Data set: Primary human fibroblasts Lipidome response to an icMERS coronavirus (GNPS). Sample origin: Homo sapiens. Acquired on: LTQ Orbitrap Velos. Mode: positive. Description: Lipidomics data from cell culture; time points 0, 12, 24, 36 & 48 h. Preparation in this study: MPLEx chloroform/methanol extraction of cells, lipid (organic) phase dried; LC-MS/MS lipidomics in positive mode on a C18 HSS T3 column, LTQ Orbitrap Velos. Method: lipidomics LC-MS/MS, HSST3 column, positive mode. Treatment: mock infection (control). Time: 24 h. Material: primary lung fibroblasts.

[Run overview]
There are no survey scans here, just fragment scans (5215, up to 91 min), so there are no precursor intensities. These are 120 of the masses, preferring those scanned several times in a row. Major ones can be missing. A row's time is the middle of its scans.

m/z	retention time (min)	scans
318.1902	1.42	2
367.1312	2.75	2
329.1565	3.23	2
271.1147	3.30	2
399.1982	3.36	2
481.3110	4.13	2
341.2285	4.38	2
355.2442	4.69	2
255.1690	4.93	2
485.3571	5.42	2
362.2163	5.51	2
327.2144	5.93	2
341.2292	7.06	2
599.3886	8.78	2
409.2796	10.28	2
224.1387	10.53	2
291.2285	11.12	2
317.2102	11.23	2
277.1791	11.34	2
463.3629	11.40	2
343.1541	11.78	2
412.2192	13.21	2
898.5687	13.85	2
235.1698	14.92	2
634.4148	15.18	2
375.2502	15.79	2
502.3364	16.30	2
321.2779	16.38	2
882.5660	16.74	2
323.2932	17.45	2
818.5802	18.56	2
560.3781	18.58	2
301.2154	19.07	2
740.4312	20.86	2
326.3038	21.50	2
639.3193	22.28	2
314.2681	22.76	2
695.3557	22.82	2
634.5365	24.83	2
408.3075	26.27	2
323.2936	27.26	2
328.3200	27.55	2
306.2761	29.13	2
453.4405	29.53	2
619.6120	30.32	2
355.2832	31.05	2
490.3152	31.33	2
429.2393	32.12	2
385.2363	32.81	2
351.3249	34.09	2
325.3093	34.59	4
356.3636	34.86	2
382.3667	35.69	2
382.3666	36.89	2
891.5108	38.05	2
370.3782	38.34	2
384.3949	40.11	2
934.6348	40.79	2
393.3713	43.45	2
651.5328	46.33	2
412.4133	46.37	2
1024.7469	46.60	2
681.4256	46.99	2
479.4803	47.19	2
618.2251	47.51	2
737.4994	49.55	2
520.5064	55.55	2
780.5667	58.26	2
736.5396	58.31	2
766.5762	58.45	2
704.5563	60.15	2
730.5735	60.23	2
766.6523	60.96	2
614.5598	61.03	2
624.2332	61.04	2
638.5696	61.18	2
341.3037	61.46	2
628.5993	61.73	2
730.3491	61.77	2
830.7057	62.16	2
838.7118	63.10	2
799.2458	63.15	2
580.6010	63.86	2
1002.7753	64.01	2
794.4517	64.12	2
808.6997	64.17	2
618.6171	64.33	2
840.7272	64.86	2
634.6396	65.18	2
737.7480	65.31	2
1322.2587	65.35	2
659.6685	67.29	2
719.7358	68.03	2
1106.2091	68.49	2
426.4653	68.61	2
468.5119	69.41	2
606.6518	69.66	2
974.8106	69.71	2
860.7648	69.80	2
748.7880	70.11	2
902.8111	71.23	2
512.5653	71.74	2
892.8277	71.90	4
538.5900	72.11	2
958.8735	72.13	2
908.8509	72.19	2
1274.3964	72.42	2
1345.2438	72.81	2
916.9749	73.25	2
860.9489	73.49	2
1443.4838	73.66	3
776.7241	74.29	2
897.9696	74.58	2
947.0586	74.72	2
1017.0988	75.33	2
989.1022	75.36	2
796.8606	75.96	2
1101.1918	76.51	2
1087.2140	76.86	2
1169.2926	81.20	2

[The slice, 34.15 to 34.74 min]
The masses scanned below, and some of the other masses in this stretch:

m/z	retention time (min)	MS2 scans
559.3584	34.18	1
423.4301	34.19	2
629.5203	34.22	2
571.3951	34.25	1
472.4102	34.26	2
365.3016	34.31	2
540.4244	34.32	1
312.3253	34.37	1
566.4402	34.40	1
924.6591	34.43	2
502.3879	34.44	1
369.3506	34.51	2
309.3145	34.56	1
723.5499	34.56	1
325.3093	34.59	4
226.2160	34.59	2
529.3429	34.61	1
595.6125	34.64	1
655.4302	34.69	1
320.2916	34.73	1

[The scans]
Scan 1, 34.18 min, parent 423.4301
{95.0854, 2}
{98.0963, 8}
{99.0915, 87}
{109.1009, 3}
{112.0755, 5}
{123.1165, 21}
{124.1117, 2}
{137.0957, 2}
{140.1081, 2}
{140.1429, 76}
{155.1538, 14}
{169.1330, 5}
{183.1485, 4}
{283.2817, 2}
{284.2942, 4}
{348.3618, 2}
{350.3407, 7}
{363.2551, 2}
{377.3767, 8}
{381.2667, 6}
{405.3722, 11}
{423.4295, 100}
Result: Likely formula C27H54N2O ([M+H]+, ion C27H55N2O+). Estimated probability 0.82.
Assigned peaks: 423.4295 C27H55N2O+ (precursor); 377.3767 C26H49O+; 350.3407 C23H44NO+; 284.2942 C18H38NO+; 183.1485 C10H19N2O+; 169.1330 C9H17N2O+; 155.1538 C9H19N2+; 140.1429 C9H18N+; 123.1165 C9H15+; 112.0755 C6H10NO+; 99.0915 C5H11N2+; 98.0963 C6H12N+
Candidates for C27H54N2O [M+H]+, with the chance of each: N-(2,2,6,6-tetramethylpiperidin-4-yl)octadecanamide, CCCCCCCCCCCCCCCCCC(=O)NC1CC(C)(C)NC(C)(C)C1 (0.46); other (0.54)

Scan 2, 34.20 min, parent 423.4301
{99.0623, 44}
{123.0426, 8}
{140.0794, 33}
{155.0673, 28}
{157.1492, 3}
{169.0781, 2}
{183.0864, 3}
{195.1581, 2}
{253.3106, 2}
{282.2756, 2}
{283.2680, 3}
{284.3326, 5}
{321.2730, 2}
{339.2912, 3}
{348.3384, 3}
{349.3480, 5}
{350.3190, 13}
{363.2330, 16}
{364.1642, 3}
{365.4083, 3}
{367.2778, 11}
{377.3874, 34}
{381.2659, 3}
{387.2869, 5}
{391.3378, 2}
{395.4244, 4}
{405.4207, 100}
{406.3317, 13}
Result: Best ion formula, uncertain: C27H55N2O+. Some main peaks are unassigned, so the spectrum may be mixed.

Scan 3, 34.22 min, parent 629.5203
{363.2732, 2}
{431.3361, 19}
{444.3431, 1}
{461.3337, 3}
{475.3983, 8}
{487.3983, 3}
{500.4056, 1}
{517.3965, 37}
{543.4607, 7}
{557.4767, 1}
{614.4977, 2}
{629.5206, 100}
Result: Reads as inorganic or metal-containing ion. A better scan would help confirm this. Estimated probability 0.78.

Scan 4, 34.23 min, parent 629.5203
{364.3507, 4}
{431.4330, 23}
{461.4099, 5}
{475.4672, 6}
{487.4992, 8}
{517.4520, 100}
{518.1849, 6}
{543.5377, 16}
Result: Reads as inorganic or metal-containing ion. A better scan would help confirm this. Estimated probability 0.78.

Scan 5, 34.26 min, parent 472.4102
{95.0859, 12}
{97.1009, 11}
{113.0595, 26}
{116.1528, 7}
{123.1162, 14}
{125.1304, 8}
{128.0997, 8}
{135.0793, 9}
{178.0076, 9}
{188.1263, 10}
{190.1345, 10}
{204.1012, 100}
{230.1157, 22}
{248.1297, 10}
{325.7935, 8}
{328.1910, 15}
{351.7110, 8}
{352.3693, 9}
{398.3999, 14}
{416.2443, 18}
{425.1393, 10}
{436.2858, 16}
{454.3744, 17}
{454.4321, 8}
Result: Fragments with one fitting formula: 123.1162 C9H15+, 113.0595 C6H9O2+, 97.1009 C7H13+, 95.0859 C7H11+. No formula scored well. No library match.

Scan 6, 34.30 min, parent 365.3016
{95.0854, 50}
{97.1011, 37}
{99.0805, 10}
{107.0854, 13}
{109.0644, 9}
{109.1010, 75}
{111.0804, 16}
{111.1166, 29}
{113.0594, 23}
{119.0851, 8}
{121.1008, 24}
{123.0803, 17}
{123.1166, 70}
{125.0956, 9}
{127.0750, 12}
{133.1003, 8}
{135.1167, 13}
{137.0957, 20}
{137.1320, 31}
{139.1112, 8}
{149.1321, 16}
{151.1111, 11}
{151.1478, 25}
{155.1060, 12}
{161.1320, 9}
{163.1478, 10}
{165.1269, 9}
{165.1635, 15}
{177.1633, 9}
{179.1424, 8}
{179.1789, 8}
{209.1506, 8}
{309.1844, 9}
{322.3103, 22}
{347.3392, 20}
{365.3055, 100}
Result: Ion formula C23H41O3+; adduct and structure open. Estimated probability 0.98.
Assigned peaks: 365.3055 C23H41O3+ (precursor); 179.1789 C13H23+; 179.1424 C12H19O+; 177.1633 C13H21+; 165.1635 C12H21+; 165.1269 C11H17O+; 163.1478 C12H19+; 161.1320 C12H17+; 155.1060 C9H15O2+; 151.1478 C11H19+; 151.1111 C10H15O+; 149.1321 C11H17+; 139.1112 C9H15O+; 137.1320 C10H17+; 137.0957 C9H13O+; 135.1167 C10H15+; 133.1003 C10H13+; 127.0750 C7H11O2+; 125.0956 C8H13O+; 123.1166 C9H15+; 123.0803 C8H11O+; 121.1008 C9H13+; 119.0851 C9H11+; 113.0594 C6H9O2+; 111.1166 C8H15+; 111.0804 C7H11O+; 109.1010 C8H13+; 109.0644 C7H9O+; 107.0854 C8H11+; 99.0805 C6H11O+; 97.1011 C7H13+; 95.0854 C7H11+

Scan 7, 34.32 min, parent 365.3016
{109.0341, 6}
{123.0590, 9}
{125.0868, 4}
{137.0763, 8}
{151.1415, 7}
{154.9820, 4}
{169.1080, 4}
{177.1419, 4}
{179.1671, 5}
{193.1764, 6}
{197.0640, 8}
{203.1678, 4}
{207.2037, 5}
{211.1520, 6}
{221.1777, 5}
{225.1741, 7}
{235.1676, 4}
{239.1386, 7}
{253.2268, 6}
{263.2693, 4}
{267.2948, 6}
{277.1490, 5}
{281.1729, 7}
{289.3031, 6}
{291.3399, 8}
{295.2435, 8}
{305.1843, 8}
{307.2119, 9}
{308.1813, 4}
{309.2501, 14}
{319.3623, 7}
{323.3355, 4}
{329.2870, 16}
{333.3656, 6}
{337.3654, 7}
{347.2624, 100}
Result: Ion formula C23H41O3+; adduct and structure open. A better scan would help confirm this. Some main peaks are unassigned, so the spectrum may be mixed.

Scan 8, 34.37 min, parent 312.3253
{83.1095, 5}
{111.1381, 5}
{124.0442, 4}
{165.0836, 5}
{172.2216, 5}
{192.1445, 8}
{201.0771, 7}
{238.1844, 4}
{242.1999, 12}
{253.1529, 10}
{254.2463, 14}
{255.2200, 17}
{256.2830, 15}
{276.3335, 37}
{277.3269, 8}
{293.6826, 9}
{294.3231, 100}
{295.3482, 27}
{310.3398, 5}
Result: Best ion formula, uncertain: C20H42NO+. A better scan would help confirm this.

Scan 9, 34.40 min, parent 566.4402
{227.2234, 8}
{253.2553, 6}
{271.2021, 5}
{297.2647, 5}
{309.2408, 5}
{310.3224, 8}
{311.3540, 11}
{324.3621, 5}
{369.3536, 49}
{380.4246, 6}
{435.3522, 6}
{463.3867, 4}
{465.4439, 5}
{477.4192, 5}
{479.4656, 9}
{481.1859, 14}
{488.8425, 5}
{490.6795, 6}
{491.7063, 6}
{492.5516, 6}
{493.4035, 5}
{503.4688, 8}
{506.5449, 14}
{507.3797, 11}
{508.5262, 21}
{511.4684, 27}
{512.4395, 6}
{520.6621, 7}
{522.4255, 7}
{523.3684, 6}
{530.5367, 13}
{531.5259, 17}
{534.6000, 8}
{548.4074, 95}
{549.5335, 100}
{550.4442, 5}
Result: Best ion formula, uncertain: C33H60NO6+.

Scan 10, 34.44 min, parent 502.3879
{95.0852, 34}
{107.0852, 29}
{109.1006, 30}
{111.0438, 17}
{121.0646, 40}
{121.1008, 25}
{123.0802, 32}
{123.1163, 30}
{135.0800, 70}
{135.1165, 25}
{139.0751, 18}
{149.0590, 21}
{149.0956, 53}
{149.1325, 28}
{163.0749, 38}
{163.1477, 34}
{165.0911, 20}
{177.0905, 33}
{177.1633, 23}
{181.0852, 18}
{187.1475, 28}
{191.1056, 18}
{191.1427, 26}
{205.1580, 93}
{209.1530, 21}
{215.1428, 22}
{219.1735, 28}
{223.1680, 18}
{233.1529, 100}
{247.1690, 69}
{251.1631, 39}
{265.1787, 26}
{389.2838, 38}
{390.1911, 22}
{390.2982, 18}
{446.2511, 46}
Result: Formula candidates: C31H52NO4+, score 0.86. If C31H52NO4+: assigned ions: 390.2982 C24H40NO3+, 389.2838 C28H37O+, 265.1787 C16H25O3+, 251.1631 C15H23O3+, 247.1690 C16H23O2+, 233.1529 C15H21O2+, 223.1680 C14H23O2+, 219.1735 C15H23O+, 215.1428 C15H19O+, 209.1530 C13H21O2+, 205.1580 C14H21O+, 191.1427 C13H19O+, 191.1056 C12H15O2+, 187.1475 C14H19+, 181.0852 C10H13O3+, 177.1633 C13H21+, 177.0905 C11H13O2+, 165.0911 C10H13O2+, 163.1477 C12H19+, 163.0749 C10H11O2+, 149.1325 C11H17+, 149.0956 C10H13O+, 149.0590 C9H9O2+, 139.0751 C8H11O2+, 135.1165 C10H15+, 135.0800 C9H11O+, 123.1163 C9H15+, 123.0802 C8H11O+, 121.1008 C9H13+, 121.0646 C8H9O+, 111.0438 C6H7O2+, 109.1006 C8H13+, 107.0852 C8H11+, 95.0852 C7H11+. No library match.

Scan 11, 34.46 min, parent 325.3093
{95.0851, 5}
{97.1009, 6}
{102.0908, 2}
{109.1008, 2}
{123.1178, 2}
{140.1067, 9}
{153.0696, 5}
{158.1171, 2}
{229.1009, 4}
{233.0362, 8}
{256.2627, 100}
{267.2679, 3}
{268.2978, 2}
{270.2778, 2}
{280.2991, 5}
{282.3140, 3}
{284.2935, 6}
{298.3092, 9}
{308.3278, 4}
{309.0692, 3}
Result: Best ion formula, uncertain: C21H41O2+. This ion alone may not settle the call. Some main peaks are unassigned, so the spectrum may be mixed.

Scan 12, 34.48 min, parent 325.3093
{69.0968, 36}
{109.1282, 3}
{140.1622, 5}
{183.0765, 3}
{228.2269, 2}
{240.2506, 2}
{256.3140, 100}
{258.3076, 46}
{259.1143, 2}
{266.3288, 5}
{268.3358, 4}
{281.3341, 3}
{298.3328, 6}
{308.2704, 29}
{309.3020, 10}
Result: Best ion formula, uncertain: C21H41O2+. A better scan would help confirm this.

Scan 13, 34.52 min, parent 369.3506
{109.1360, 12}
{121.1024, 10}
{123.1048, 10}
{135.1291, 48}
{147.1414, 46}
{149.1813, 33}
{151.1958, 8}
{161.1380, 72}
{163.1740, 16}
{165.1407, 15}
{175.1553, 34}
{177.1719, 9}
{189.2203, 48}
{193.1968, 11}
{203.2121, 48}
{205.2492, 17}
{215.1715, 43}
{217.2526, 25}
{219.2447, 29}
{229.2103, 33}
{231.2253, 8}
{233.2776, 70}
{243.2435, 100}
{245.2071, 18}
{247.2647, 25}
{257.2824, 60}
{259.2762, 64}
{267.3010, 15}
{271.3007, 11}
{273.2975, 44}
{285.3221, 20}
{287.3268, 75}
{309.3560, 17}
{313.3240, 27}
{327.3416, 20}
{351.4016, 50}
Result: Ion formula C27H45+; adduct and structure open. A better scan would help confirm this. Some main peaks are unassigned, so the spectrum may be mixed.

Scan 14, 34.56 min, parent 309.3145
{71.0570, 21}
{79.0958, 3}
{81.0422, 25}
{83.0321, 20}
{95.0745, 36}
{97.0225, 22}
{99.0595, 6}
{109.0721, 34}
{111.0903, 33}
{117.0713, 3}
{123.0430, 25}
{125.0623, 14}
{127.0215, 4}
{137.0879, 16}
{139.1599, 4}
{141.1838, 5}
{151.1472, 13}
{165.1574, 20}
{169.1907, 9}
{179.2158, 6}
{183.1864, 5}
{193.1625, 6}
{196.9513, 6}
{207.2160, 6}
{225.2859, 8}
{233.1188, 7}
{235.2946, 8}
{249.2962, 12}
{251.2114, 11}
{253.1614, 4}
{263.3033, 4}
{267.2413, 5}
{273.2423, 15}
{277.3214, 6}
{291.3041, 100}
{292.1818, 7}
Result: Best ion formula, uncertain: C21H41O+. Some main peaks are unassigned, so the spectrum may be mixed.

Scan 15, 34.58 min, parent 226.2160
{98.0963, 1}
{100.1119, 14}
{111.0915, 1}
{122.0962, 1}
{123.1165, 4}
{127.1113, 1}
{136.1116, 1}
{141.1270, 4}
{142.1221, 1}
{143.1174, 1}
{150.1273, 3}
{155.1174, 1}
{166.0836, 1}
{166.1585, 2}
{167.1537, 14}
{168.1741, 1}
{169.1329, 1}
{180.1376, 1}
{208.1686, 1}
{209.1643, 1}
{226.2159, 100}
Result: Best ion formula, uncertain: C14H28NO+. The call may need more than this one scan. Estimated probability 0.84.
Assigned peaks: 226.2159 C14H28NO+ (precursor); 168.1741 C11H22N+; 166.1585 C11H20N+; 142.1221 C8H16NO+; 141.1270 C9H17O+; 123.1165 C9H15+; 122.0962 C8H12N+; 100.1119 C6H14N+; 98.0963 C6H12N+

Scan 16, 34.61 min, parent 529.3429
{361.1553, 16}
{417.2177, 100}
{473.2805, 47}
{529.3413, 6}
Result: Best ion formula, uncertain: C32H50O4P+. Estimated probability 0.52.
Assigned peaks: 529.3413 C32H50O4P+ (precursor); 473.2805 C28H42O4P+; 417.2177 C24H34O4P+; 361.1553 C20H26O4P+

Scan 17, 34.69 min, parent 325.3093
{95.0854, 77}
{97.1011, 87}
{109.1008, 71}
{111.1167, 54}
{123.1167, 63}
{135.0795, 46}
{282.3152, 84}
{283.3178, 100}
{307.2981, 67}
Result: Likely formula C21H40O2 ([M+H]+, ion C21H41O2+). Estimated probability 0.71.
Assigned peaks: 307.2981 C21H39O+; 123.1167 C9H15+; 111.1167 C8H15+; 109.1008 C8H13+; 97.1011 C7H13+; 95.0854 C7H11+

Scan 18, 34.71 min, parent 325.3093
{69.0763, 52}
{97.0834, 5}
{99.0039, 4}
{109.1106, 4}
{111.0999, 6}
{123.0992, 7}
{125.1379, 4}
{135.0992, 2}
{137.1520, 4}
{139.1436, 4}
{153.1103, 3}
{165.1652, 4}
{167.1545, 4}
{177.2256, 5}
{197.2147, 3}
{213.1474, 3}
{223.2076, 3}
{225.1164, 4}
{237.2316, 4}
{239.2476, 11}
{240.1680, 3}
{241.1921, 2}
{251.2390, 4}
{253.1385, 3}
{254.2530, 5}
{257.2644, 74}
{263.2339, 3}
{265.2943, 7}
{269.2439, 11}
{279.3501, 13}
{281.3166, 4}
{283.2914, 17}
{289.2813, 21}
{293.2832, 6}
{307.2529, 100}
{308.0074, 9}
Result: Best ion formula, uncertain: C21H41O2+. A better scan would help confirm this. Some main peaks are unassigned, so the spectrum may be mixed.

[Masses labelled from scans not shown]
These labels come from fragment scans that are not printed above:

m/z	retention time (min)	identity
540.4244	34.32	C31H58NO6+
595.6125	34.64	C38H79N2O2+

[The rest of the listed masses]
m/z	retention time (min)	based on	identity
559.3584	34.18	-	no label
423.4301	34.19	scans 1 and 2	probably C27H54N2O [M+H]+
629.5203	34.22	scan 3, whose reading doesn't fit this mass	no label
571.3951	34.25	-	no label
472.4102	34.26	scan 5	no label
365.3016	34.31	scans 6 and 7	C23H41O3+
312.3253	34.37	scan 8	tentatively C20H42NO+
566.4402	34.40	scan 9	tentatively C33H60NO6+
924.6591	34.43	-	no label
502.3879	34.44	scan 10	no label
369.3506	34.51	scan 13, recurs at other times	probably C27H45+ (the spectrum may be mixed) (perhaps background, or a peak's tail)
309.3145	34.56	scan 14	tentatively C21H41O+ (the spectrum may be mixed)
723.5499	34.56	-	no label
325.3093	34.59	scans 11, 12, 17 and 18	probably C21H40O2 [M+H]+
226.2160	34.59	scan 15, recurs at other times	tentatively C14H28NO+ (perhaps background, or a peak's tail)
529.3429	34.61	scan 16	tentatively C32H50O4P+
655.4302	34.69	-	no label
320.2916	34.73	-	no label